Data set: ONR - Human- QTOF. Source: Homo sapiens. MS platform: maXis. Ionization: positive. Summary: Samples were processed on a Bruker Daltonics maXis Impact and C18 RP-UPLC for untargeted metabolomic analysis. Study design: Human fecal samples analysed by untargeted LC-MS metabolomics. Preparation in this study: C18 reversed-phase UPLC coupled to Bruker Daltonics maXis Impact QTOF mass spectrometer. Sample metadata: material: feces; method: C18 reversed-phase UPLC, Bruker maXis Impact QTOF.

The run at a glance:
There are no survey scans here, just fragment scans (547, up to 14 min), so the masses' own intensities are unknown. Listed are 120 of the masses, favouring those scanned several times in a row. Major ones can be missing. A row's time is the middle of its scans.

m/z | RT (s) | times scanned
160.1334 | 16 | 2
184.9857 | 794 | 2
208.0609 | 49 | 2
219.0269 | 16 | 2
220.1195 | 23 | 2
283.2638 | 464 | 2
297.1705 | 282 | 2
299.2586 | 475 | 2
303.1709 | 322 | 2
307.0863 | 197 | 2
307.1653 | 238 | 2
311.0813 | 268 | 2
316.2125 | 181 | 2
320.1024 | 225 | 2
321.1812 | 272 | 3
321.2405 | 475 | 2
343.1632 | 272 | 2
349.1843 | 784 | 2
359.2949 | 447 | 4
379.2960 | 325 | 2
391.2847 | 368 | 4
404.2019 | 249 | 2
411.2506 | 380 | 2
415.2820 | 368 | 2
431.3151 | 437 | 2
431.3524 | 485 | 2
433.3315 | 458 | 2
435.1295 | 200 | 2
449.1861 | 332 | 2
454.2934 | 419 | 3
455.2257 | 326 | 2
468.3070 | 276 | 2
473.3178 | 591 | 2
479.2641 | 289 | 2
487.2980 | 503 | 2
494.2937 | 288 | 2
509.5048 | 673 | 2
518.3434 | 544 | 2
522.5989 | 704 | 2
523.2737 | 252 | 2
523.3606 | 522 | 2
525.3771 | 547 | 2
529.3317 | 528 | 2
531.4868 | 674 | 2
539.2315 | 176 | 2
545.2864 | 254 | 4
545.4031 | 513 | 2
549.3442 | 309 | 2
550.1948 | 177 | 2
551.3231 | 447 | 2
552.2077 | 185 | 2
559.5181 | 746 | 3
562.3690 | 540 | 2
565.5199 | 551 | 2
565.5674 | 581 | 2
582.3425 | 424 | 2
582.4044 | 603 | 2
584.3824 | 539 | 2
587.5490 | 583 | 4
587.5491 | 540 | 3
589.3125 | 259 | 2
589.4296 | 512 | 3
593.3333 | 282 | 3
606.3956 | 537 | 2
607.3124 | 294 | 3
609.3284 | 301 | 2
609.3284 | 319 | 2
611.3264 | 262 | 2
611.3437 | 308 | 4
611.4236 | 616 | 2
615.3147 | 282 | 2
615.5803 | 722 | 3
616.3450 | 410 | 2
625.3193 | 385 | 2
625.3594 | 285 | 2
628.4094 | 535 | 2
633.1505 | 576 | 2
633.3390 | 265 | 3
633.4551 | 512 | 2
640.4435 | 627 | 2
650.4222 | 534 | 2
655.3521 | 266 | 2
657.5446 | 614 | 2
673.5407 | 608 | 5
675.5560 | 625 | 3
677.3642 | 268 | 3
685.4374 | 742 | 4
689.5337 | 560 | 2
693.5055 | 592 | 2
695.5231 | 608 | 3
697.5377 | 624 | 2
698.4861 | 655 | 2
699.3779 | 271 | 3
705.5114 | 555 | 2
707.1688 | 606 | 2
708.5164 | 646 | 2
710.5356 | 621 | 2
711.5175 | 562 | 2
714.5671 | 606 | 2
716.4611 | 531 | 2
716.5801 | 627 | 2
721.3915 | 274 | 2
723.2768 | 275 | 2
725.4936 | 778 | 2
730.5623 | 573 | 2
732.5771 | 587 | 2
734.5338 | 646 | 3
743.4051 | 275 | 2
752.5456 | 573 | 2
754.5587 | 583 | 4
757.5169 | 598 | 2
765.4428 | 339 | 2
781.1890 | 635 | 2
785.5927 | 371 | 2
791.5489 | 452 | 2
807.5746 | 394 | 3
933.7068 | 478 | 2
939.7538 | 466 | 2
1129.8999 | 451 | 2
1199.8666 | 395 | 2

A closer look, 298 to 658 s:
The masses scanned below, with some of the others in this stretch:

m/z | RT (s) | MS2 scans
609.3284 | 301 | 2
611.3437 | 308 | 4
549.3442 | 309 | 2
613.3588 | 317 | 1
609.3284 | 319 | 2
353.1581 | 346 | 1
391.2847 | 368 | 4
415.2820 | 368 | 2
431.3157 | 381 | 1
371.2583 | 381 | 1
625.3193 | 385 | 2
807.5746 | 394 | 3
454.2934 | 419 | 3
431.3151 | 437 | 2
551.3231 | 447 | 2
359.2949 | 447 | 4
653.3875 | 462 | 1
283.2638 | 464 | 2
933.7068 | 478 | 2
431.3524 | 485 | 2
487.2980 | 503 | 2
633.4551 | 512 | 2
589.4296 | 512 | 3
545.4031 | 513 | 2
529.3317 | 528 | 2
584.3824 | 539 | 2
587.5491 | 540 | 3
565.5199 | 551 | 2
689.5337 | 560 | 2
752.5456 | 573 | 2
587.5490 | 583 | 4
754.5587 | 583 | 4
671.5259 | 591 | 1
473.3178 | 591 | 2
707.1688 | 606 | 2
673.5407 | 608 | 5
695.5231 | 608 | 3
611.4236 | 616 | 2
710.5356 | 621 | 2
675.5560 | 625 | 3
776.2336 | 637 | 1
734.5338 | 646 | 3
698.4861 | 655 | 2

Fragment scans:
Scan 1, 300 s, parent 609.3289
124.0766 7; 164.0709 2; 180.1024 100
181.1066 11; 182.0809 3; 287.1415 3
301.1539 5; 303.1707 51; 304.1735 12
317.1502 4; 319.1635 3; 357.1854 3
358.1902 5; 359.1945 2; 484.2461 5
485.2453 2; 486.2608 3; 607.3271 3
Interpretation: Ion C33H45N4O7+, likely [M+H]+ of C33H44N4O7; structure open.
Annotated peaks:
124.0766 = C7H10NO+
180.1024 = C10H14NO2+
303.1707 = C17H23N2O3+

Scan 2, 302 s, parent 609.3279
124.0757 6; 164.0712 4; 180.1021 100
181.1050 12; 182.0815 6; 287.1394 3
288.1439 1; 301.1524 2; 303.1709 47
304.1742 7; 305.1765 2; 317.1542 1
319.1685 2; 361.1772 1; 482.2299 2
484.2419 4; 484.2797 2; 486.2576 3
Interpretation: Ion C33H45N4O7+, likely [M+H]+ of C33H44N4O7; structure open.
Annotated peaks:
124.0757 = C7H10NO+
180.1021 = C10H14NO2+
182.0815 = C9H12NO3+
303.1709 = C17H23N2O3+

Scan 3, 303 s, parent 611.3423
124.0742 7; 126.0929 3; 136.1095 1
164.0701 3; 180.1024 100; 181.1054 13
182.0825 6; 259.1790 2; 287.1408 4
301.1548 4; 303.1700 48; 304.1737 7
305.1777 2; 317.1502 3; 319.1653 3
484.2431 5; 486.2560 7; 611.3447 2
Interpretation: Ion C33H47N4O7+, likely [M+H]+ of C33H46N4O7; structure open. Class: Tetrapyrroles and derivatives.
Annotated peaks:
180.1024 = C10H14NO2+
303.1700 = C17H23N2O3+
611.3447 = C33H47N4O7+ precursor

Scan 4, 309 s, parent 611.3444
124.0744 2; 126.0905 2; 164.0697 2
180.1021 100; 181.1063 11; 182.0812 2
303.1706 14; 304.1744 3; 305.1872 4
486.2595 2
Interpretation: Ion formula probably C33H47N4O7+.
Annotated peaks:
180.1021 = C10H14NO2+
303.1706 = C17H23N2O3+
305.1872 = C17H25N2O3+

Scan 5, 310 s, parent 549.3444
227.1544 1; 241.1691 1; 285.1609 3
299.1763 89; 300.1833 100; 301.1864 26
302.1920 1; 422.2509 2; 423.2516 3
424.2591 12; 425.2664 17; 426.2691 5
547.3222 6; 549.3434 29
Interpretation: Ion C32H45N4O4+, likely [M+H]+ of C32H44N4O4; structure open. A better scan would help confirm this.
Annotated peaks:
299.1763 = C18H23N2O2+
300.1833 = C18H24N2O2+•
424.2591 = C25H34N3O3+
425.2664 = C25H35N3O3+•
549.3434 = C32H45N4O4+ precursor

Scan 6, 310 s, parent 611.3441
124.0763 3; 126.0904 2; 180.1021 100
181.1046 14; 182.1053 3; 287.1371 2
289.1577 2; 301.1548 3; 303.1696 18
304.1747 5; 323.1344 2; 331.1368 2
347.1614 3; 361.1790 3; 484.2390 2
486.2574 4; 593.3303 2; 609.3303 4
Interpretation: Ion C33H47N4O7+, likely [M+H]+ of C33H46N4O7; structure open.
Annotated peaks:
180.1021 = C10H14NO2+

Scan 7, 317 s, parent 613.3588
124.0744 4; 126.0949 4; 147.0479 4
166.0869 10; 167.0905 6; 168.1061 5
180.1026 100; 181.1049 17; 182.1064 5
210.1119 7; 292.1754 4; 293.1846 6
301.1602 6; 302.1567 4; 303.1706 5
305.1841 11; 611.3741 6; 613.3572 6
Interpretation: Ion C33H49N4O7+, likely [M+H]+ of C33H48N4O7; structure open.
Annotated peaks:
166.0869 = C9H12NO2+
180.1026 = C10H14NO2+
210.1119 = C11H16NO3+
292.1754 = C13H26NO6+
303.1706 = C17H23N2O3+
613.3572 = C33H49N4O7+ precursor

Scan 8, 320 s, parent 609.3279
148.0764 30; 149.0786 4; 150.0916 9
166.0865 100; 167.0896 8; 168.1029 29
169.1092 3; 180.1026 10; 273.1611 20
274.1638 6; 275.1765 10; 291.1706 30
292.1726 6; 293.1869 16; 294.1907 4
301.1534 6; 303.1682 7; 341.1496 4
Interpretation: Ion C33H45N4O7+, likely [M+H]+ of C33H44N4O7; structure open.
Candidates for C33H44N4O7 [M+H]+, with the chance of each:
CCC1=C(C)C(Cc2[nH]c(Cc3[nH]c(CC4NC(=O)C(C)=C4CCO)c(C)c3CCC(=O)O)c(CCC(=O)O)c2C)NC1=O (0.10)
none of these (0.90)
Annotated peaks:
148.0764 = C9H10NO+
150.0916 = C9H12NO+
166.0865 = C9H12NO2+
168.1029 = C9H14NO2+
180.1026 = C10H14NO2+
273.1611 = C16H21N2O2+
275.1765 = C16H23N2O2+
291.1706 = C16H23N2O3+
293.1869 = C16H25N2O3+

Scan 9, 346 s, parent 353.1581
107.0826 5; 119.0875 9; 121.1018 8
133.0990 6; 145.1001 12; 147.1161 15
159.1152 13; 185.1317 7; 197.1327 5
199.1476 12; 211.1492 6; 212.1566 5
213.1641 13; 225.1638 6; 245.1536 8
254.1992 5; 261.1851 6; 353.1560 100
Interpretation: Low-mass fragments fit 121.1018 C9H13+.

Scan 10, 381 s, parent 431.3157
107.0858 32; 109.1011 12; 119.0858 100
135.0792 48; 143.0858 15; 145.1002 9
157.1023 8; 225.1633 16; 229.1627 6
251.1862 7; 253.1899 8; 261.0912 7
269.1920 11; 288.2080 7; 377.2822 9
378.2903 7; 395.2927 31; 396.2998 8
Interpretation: The ion is C27H43O4+. Class: Steroids and steroid derivatives. A better scan would help confirm this.
Candidates, with the chance of each:
CC(CCCC(C)C1CCC2C3C(O)CC4CC(O)C(O)CC4(C)C3CC(O)C12C)C(=O)O as [M+H-2H2O]+ (0.12)
CC1=C(CCC(C)CO)OC2CC3C4CCC5CC(O)CCC5(C)C4CC(=O)C3(C)C12 as [M+H]+ (0.05)
none of these (0.83)
Annotated peaks:
107.0858 = C8H11+
109.1011 = C8H13+
119.0858 = C9H11+
143.0858 = C11H11+
157.1023 = C12H13+
225.1633 = C17H21+

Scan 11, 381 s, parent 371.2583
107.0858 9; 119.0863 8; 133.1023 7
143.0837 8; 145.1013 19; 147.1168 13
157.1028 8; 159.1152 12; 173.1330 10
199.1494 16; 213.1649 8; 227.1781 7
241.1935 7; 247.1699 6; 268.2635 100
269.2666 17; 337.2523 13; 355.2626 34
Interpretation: The ion is C24H35O3+. Some main peaks are unassigned, so the spectrum may be mixed.

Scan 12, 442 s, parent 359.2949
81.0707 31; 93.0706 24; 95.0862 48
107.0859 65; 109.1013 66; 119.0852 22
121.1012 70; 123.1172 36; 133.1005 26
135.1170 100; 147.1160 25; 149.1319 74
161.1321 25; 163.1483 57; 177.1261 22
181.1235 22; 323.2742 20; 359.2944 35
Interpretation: Tentatively Lithocholic acid, CC(CCC(=O)O)C1CCC2C3CCC4CC(O)CCC4(C)C3CCC12C (C24H40O3, [M+H-H2O]+). Class: Steroids and steroid derivatives.
Candidates for C24H40O3 [M+H-H2O]+, with the chance of each:
Lithocholic acid, CC(CCC(=O)O)C1CCC2C3CCC4CC(O)CCC4(C)C3CCC12C (0.59)
CC(CCC(=O)O)C1CCC2C3CCC4CCCC(O)C4(C)C3CCC12C (0.04)
7alpha-Hydroxy-5beta-cholan-24-oic Acid, CC(CCC(=O)O)C1CCC2C3C(O)CC4CCCCC4(C)C3CCC12C (0.03)
none of these (0.34)
Annotated peaks:
81.0707 = C6H9+
93.0706 = C7H9+
95.0862 = C7H11+
107.0859 = C8H11+
109.1013 = C8H13+
119.0852 = C9H11+
121.1012 = C9H13+
123.1172 = C9H15+
133.1005 = C10H13+
135.1170 = C10H15+
149.1319 = C11H17+
161.1321 = C12H17+
163.1483 = C12H19+
181.1235 = C11H17O2+
323.2742 = C24H35+ (loss of 2 H2O)
359.2944 = C24H39O2+ precursor

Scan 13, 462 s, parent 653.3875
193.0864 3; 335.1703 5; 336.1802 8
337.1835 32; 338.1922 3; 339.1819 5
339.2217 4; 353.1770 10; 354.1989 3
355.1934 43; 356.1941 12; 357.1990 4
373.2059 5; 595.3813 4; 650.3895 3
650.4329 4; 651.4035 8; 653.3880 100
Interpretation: No annotation.

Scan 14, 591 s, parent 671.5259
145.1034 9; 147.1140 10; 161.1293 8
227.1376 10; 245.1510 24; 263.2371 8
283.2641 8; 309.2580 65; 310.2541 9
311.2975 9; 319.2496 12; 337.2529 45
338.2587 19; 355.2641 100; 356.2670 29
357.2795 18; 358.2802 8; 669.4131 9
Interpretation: Tentatively cholic acid-C18:2, CCCCCC=CCC=CCCCCCCCC(=O)OC1CCC2(C)C(C1)CC(O)C1C2CC(O)C2(C)C(C(C)CCC(=O)O)CCC12 or a related isomer (C42H70O6, [M+H]+). A better scan would help confirm this.
Candidates for C42H70O6 [M+H]+, with the chance of each:
cholic acid-C18:2, CCCCCC=CCC=CCCCCCCCC(=O)OC1CCC2(C)C(C1)CC(O)C1C2CC(O)C2(C)C(C(C)CCC(=O)O)CCC12 (0.12)
none of these (0.88)
Annotated peaks:
263.2371 = C18H31O+
283.2641 = C18H35O2+
309.2580 = C23H33+
337.2529 = C24H33O+
355.2641 = C24H35O2+
357.2795 = C24H37O2+

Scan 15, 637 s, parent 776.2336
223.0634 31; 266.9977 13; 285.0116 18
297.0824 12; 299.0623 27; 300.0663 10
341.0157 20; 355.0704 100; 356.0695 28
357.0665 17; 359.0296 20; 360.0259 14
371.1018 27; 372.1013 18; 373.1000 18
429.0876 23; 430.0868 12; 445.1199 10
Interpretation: Likely siloxane background ion.

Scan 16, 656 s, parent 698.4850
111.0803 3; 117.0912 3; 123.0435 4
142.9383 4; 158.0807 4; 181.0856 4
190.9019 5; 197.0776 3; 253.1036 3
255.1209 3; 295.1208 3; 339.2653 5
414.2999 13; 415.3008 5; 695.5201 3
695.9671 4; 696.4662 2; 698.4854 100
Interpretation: Low-mass fragments fit 117.0912 C6H13O2+, 111.0803 C7H11O+.

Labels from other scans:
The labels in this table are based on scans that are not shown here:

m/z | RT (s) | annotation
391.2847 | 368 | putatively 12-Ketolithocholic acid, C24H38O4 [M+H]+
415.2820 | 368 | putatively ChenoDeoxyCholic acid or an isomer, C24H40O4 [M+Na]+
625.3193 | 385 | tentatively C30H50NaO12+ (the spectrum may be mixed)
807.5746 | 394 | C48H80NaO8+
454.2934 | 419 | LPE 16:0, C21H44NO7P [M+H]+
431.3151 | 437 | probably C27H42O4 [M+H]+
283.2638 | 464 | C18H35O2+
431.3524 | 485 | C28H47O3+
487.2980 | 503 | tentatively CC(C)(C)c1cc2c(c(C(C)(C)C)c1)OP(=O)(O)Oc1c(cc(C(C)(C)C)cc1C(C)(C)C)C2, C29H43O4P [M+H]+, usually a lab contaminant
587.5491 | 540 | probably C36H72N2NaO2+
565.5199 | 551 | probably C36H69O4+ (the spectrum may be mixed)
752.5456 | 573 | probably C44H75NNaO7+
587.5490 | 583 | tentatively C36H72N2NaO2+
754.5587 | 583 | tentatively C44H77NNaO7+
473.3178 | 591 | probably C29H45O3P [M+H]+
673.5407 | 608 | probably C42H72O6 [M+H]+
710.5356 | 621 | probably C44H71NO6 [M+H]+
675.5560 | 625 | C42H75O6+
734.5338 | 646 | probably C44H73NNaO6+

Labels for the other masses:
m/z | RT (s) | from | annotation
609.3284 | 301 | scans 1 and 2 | probably C33H44N4O7 [M+H]+
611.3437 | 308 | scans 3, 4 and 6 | probably C33H46N4O7 [M+H]+
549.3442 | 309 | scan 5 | probably C32H44N4O4 [M+H]+
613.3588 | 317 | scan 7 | probably C33H48N4O7 [M+H]+
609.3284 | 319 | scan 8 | probably C33H44N4O7 [M+H]+
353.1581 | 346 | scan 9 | unknown
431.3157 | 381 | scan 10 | probably C27H43O4+
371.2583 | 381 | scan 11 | probably C24H35O3+ (the spectrum may be mixed)
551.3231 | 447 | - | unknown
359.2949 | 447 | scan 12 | tentatively Lithocholic acid, C24H40O3 [M+H-H2O]+
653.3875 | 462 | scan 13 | unknown
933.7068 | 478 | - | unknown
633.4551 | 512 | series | likely a PEG-type polymer or detergent, in a series with steps of C2H4O
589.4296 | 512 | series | likely a PEG-type polymer or detergent, in a series with steps of C2H4O
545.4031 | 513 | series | likely a PEG-type polymer or detergent, in a series with steps of C2H4O
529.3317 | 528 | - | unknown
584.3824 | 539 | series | likely a PEG-type polymer or detergent, in a series with steps of C2H4O
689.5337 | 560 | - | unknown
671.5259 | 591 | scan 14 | tentatively cholic acid-C18:2 or an isomer, C42H70O6 [M+H]+
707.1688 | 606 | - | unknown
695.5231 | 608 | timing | probably [M+Na]+ of the molecule that gives 673.5407 (C42H72O6)
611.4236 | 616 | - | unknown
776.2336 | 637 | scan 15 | probably a siloxane background ion
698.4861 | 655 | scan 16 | unknown

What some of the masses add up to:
- At 608 s, 2 masses probably come from one molecule, C42H72O6: 673.5407 [M+H]+ and 695.5231 [M+Na]+.